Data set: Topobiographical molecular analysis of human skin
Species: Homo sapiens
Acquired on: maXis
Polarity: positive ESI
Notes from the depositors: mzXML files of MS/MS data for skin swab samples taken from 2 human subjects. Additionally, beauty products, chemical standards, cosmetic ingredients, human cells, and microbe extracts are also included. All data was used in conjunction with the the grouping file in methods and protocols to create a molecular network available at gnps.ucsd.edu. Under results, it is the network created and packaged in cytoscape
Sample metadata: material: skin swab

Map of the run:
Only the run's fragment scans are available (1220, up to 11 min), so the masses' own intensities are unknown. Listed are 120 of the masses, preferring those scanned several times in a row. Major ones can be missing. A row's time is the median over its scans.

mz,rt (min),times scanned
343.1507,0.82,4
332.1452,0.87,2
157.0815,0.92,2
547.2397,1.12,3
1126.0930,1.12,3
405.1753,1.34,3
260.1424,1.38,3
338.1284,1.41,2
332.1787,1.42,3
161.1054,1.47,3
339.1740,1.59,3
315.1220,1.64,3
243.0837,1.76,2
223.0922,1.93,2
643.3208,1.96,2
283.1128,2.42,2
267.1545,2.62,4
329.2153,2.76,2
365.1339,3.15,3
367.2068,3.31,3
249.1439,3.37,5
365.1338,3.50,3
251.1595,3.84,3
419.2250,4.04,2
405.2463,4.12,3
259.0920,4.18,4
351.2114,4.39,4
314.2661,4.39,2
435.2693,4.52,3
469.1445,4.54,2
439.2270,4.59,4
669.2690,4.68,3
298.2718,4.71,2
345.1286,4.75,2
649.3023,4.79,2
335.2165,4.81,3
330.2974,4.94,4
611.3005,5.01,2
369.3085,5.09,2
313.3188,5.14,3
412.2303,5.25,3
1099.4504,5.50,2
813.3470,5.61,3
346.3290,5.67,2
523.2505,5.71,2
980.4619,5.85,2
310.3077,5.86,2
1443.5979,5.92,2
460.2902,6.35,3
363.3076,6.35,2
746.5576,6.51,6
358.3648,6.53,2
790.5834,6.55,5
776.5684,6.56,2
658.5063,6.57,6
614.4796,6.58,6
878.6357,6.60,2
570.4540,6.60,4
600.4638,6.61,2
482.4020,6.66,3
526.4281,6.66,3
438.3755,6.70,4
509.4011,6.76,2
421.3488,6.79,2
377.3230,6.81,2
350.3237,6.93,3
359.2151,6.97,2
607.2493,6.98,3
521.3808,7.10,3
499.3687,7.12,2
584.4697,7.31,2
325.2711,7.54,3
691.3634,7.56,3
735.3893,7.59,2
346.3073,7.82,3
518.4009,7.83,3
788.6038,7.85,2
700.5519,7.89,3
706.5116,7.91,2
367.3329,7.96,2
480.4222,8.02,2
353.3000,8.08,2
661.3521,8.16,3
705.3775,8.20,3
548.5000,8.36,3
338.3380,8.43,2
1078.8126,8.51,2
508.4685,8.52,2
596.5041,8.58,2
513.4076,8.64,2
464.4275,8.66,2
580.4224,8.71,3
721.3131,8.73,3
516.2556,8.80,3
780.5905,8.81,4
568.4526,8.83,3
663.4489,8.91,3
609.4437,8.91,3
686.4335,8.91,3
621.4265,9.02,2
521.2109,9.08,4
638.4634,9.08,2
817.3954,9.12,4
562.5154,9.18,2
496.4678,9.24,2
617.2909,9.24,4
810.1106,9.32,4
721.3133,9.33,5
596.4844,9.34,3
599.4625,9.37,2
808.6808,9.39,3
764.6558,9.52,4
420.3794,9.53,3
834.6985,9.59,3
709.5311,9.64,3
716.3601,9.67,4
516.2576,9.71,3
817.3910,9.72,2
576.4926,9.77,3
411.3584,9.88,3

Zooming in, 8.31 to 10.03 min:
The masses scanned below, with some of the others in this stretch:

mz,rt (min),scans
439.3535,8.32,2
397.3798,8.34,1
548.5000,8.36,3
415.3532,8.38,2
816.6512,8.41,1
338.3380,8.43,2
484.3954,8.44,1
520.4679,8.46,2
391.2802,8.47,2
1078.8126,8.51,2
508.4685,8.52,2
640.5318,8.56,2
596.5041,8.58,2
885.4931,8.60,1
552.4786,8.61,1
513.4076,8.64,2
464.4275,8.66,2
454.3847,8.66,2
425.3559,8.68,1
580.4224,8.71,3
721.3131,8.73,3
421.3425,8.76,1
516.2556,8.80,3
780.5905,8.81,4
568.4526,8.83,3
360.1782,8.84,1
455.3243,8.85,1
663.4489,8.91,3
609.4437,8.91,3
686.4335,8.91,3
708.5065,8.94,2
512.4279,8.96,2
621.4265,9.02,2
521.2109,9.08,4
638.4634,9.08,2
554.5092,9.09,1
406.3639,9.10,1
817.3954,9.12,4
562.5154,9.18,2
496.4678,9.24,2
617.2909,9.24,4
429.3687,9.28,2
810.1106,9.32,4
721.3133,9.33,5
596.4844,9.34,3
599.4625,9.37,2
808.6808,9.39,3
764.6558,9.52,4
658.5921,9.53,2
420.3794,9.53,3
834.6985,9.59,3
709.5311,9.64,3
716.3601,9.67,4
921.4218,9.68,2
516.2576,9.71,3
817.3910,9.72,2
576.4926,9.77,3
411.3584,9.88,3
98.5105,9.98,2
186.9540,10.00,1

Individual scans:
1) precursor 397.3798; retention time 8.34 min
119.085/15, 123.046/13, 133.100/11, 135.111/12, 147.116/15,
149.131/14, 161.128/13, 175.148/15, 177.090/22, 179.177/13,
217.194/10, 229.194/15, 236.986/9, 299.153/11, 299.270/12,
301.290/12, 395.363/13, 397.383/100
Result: Ion formula probably C29H49+. A better scan would help confirm this.

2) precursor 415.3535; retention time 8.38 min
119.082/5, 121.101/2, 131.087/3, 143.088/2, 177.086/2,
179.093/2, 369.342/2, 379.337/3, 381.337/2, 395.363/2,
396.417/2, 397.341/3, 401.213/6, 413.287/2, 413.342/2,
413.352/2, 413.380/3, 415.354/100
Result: Ion formula probably C28H47O2+. A better scan would help confirm this.

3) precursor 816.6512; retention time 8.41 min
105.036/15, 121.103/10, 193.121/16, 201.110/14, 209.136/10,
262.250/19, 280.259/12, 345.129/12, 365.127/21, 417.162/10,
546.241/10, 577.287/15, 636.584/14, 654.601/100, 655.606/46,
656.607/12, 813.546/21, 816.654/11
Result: Tentatively the lipid HexCer 40:1;O4 (C46H89NO10, [M+H]+). A better scan would help confirm this.
Peaks: m/z 816.654 C46H90NO10+ (precursor); m/z 654.601 C40H80NO5+; m/z 636.584 C40H78NO4+; m/z 280.259 C18H34NO+; m/z 262.250 C18H32N+; m/z 209.136 C9H21O5+; m/z 201.110 C10H17O4+; m/z 193.121 C12H17O2+

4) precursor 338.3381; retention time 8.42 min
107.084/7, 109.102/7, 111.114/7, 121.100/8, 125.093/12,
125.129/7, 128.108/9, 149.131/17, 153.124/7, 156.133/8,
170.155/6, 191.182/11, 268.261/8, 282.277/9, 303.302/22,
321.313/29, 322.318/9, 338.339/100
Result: Tentatively the lipid FA 22:1 amide (C22H43NO, [M+H]+). A better scan would help confirm this.
Peaks: m/z 338.339 C22H44NO+ (precursor); m/z 321.313 C22H41O+; m/z 303.302 C22H39+; m/z 282.277 C18H36NO+; m/z 268.261 C17H34NO+; m/z 170.155 C10H20NO+; m/z 149.131 C11H17+; m/z 128.108 C7H14NO+; m/z 121.100 C9H13+; m/z 111.114 C8H15+; m/z 109.102 C8H13+; m/z 107.084 C8H11+

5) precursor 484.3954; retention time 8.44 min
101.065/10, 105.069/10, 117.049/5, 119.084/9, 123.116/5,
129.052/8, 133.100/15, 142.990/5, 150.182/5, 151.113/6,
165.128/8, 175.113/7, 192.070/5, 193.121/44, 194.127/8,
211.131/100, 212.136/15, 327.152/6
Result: Ion formula probably C28H54NO5+.
Peaks: m/z 211.131 C12H19O3+; m/z 193.121 C12H17O2+; m/z 165.128 C11H17O+; m/z 151.113 C10H15O+; m/z 133.100 C10H13+; m/z 129.052 C6H9O3+; m/z 123.116 C9H15+; m/z 119.084 C9H11+; m/z 105.069 C8H9+

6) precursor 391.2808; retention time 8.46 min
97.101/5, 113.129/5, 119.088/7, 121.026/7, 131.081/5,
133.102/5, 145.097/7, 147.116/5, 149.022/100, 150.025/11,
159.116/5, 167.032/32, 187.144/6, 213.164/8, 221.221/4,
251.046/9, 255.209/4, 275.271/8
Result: C24H39O4+; most likely C24H38O4 as [M+H]+. No structure assigned. Likely class: Benzene and substituted derivatives.
Peaks: m/z 275.271 C20H35+; m/z 255.209 C19H27+; m/z 213.164 C16H21+; m/z 167.032 C8H7O4+; m/z 159.116 C12H15+; m/z 149.022 C8H5O3+; m/z 147.116 C11H15+; m/z 133.102 C10H13+; m/z 97.101 C7H13+

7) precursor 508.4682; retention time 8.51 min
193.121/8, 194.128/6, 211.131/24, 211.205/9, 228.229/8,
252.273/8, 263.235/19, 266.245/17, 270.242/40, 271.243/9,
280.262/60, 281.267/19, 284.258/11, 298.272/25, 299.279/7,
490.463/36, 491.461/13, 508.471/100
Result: Ion formula probably C32H62NO3+. A better scan would help confirm this.
Peaks: m/z 508.471 C32H62NO3+ (precursor); m/z 490.463 C32H60NO2+; m/z 298.272 C18H36NO2+; m/z 284.258 C17H34NO2+; m/z 280.262 C18H34NO+; m/z 270.242 C16H32NO2+; m/z 266.245 C17H32NO+; m/z 263.235 C18H31O+; m/z 228.229 C14H30NO+; m/z 211.205 C14H27O+; m/z 211.131 C12H19O3+; m/z 193.121 C12H17O2+

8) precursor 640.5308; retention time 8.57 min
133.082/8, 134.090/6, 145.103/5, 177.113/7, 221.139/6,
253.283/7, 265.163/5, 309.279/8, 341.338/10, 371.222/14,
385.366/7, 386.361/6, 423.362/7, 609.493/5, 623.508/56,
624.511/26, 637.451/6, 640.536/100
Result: [M+NH4]+ of C34H70O9; a weak lead is CCCCCCCCCCCCCCCCCCOCCOCCOCCOCCOCCOCCOCCOCCO or something close to it. A better scan would help confirm this.
Peaks: m/z 640.536 C34H74NO9+ (precursor); m/z 623.508 C34H71O9+; m/z 609.493 C33H69O9+; m/z 371.222 C16H35O9+; m/z 341.338 C22H45O2+; m/z 309.279 C20H37O2+; m/z 265.163 C12H25O6+

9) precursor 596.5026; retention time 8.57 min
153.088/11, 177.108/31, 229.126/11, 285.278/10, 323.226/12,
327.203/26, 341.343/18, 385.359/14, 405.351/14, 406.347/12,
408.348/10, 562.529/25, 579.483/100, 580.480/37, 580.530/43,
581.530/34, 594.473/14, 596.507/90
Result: Ion formula probably C32H70NO8+. A better scan would help confirm this.

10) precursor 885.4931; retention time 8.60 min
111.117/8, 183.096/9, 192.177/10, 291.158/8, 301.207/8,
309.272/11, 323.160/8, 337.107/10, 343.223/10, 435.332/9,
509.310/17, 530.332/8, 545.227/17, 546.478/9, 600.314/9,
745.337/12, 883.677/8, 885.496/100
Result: C47H74NaO14+; most likely C47H74O14 as [M+Na]+. No structure assigned. This ion alone may not settle the call.
Peaks: m/z 885.496 C47H74NaO14+ (precursor); m/z 745.337 C37H54NaO14+; m/z 545.227 C27H38NaO10+; m/z 435.332 C23H47O7+; m/z 309.272 C18H38NaO2+; m/z 111.117 C8H15+

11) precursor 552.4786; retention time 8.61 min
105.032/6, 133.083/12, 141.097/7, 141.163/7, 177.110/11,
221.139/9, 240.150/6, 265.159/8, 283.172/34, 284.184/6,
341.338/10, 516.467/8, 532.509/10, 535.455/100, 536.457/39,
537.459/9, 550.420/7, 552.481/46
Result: C30H66NO7+; most likely C30H62O7 as [M+NH4]+. No structure assigned. A better scan would help confirm this.
Peaks: m/z 552.481 C30H66NO7+ (precursor); m/z 535.455 C30H63O7+; m/z 283.172 C12H27O7+; m/z 141.163 C10H21+; m/z 105.032 C7H5O+
Ranked candidates for C30H62O7 [M+NH4]+: CCCCCCCCCCCCCCCCCCOCCOCCOCCOCCOCCOCCO: 39%; other: 61%

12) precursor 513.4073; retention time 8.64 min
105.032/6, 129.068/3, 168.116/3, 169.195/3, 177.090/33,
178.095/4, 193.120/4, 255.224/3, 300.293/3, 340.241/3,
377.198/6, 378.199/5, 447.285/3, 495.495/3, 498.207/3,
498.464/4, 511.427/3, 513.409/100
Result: Ion formula probably C28H58NaO6+. This ion alone may not settle the call.

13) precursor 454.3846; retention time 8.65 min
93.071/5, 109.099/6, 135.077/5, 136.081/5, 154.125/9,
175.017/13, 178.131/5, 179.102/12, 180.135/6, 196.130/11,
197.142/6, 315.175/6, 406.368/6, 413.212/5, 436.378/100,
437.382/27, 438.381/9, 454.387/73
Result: Ion formula probably C27H52NO4+. A better scan would help confirm this.
Peaks: m/z 454.387 C27H52NO4+ (precursor); m/z 436.378 C27H50NO3+; m/z 406.368 C26H48NO2+; m/z 196.130 C11H18NO2+; m/z 109.099 C8H13+; m/z 93.071 C7H9+

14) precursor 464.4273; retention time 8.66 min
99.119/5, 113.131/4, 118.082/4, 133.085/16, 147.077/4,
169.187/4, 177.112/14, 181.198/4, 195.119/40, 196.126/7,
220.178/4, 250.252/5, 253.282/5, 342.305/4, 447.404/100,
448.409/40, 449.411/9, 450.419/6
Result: [M+NH4]+ of C26H54O5; a weak lead is 2-[2-[2-(2-octadecoxyethoxy)ethoxy]ethoxy]ethanol, CCCCCCCCCCCCCCCCCCOCCOCCOCCOCCO or something close to it.
Peaks: m/z 447.404 C26H55O5+; m/z 250.252 C17H32N+; m/z 113.131 C8H17+

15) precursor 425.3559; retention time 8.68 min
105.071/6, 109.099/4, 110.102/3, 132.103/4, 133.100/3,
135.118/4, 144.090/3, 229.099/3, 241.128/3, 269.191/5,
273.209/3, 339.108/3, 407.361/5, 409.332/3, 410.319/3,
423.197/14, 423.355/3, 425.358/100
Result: Ion formula probably C24H50NaO4+. This ion alone may not settle the call.

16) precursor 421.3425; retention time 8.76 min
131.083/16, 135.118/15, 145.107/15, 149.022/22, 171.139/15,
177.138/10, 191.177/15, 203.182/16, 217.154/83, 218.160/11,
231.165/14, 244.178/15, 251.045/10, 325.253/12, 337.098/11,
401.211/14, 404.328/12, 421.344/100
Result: Ion formula probably C30H45O+. A better scan would help confirm this. Much of the strong signal is not assigned to this ion.

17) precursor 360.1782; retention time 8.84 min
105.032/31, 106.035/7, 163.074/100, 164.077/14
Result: [M+NH4]+ of C20H22O5; probably Di(propylene glycol) dibenzoate, CC(COCC(C)OC(=O)c1ccccc1)OC(=O)c1ccccc1 or a near isomer. Likely class: Benzene and substituted derivatives.
Peaks: m/z 163.074 C10H11O2+; m/z 105.032 C7H5O+
Ranked candidates for C20H22O5 [M+NH4]+: Di(propylene glycol) dibenzoate, CC(COCC(C)OC(=O)c1ccccc1)OC(=O)c1ccccc1: 34%; 2-(2-benzoyloxypropoxy)propyl benzoate, CC(COC(=O)c1ccccc1)OCC(C)OC(=O)c1ccccc1: 14%; 2-(1-benzoyloxypropan-2-yloxy)propyl benzoate, CC(COC(=O)c1ccccc1)OC(C)COC(=O)c1ccccc1: 6%; 3-(3-benzoyloxypropoxy)propyl benzoate, O=C(OCCCOCCCOC(=O)c1ccccc1)c1ccccc1: 4%; other: 42%

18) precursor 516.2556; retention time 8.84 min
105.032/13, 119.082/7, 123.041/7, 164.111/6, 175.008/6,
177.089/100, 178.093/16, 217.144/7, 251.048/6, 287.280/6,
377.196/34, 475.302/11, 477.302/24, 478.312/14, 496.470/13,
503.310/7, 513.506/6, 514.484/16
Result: C28H38NO8+; most likely C28H34O8 as [M+NH4]+. No structure assigned. A better scan would help confirm this.
Peaks: m/z 377.196 C21H29O6+; m/z 217.144 C11H21O4+; m/z 177.089 C11H13O2+; m/z 105.032 C7H5O+

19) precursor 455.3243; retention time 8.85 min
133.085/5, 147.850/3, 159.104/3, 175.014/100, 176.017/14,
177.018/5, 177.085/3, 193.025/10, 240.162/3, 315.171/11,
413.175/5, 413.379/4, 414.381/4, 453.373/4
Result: Ion formula probably C26H48O4P+.
Peaks: m/z 315.171 C16H28O4P+; m/z 175.014 C6H8O4P+
Ranked candidates for C26H47O4P [M+H]+: bis(8-methylnonyl) phenyl phosphate, CC(C)CCCCCCCOP(=O)(OCCCCCCCC(C)C)Oc1ccccc1: 38%; other: 62%

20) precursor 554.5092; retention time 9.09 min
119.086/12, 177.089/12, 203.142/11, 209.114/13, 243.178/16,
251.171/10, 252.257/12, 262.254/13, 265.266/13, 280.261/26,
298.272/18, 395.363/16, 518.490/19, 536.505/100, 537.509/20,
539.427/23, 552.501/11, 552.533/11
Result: Ion formula probably C34H68NO4+.
Peaks: m/z 536.505 C34H66NO3+; m/z 518.490 C34H64NO2+; m/z 298.272 C18H36NO2+; m/z 280.261 C18H34NO+; m/z 262.254 C18H32N+; m/z 209.114 C12H17O3+; m/z 203.142 C14H19O+; m/z 177.089 C11H13O2+; m/z 119.086 C9H11+

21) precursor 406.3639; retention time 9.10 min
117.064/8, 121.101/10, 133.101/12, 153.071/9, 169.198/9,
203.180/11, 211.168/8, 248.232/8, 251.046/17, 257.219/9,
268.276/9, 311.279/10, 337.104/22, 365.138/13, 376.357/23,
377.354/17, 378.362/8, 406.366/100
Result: Ion formula probably C24H49NNaO2+. This ion alone may not settle the call.

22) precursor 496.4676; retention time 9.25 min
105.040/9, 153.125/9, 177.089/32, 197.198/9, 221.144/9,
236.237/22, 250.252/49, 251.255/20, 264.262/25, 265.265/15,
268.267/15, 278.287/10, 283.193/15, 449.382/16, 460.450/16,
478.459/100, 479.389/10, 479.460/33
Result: Ion formula probably C31H62NO3+. A better scan would help confirm this.
Peaks: m/z 478.459 C31H60NO2+; m/z 460.450 C31H58NO+; m/z 250.252 C17H32N+; m/z 236.237 C16H30N+; m/z 153.125 C10H17O+

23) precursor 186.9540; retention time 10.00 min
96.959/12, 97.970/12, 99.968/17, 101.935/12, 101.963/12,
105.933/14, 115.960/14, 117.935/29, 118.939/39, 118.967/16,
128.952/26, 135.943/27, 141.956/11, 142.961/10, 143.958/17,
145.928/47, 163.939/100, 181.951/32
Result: Reads as inorganic or metal-containing ion. A better scan would help confirm this.

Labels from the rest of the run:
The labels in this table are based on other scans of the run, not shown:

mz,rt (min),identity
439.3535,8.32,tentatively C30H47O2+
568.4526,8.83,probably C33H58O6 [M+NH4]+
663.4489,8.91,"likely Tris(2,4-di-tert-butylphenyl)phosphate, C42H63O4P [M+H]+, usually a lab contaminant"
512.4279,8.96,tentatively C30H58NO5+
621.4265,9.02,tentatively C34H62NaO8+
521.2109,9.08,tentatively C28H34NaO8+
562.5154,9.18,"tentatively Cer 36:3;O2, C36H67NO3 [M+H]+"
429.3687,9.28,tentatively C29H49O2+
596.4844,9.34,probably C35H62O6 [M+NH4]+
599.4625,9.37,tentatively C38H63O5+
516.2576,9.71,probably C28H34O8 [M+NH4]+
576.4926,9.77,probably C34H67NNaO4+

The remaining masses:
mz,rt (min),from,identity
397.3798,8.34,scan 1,tentatively C29H49+
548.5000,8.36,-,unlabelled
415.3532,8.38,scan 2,tentatively C28H47O2+
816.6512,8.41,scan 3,"tentatively HexCer 40:1;O4, C46H89NO10 [M+H]+"
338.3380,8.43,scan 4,"tentatively FA 22:1 amide, C22H43NO [M+H]+, usually a lab contaminant"
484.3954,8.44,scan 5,tentatively C28H54NO5+
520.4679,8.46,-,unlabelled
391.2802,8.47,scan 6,probably C24H38O4 [M+H]+
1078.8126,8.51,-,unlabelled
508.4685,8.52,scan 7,tentatively C32H62NO3+
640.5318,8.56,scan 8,"tentatively CCCCCCCCCCCCCCCCCCOCCOCCOCCOCCOCCOCCOCCOCCO or an isomer, C34H70O9 [M+NH4]+, usually a lab contaminant"
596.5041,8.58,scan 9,tentatively C32H70NO8+
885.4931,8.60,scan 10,probably C47H74O14 [M+Na]+
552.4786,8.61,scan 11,probably C30H62O7 [M+NH4]+
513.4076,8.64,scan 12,tentatively C28H58NaO6+
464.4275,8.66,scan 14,"tentatively 2-[2-[2-(2-octadecoxyethoxy)ethoxy]ethoxy]ethanol or an isomer, C26H54O5 [M+NH4]+, usually a lab contaminant"
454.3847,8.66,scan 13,tentatively C27H52NO4+
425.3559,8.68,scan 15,tentatively C24H50NaO4+
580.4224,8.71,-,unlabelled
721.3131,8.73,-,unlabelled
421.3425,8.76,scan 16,tentatively C30H45O+ (the spectrum may be mixed)
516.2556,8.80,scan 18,probably C28H34O8 [M+NH4]+
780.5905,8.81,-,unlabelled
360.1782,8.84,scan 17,"likely Di(propylene glycol) dibenzoate or an isomer, C20H22O5 [M+NH4]+, usually a lab contaminant"
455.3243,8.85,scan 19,tentatively C26H48O4P+
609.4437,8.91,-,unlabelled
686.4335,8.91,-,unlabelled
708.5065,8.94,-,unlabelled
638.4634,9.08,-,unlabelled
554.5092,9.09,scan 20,tentatively C34H68NO4+
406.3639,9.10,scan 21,tentatively C24H49NNaO2+
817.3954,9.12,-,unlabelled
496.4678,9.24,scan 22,tentatively C31H62NO3+
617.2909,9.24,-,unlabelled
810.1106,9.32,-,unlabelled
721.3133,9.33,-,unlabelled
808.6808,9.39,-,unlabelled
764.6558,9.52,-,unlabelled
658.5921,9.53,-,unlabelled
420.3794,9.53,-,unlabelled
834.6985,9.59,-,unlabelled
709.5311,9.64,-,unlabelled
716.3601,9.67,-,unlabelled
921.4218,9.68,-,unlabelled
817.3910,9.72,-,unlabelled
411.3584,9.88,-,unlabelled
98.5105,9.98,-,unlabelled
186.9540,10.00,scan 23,probably an inorganic or metal-containing ion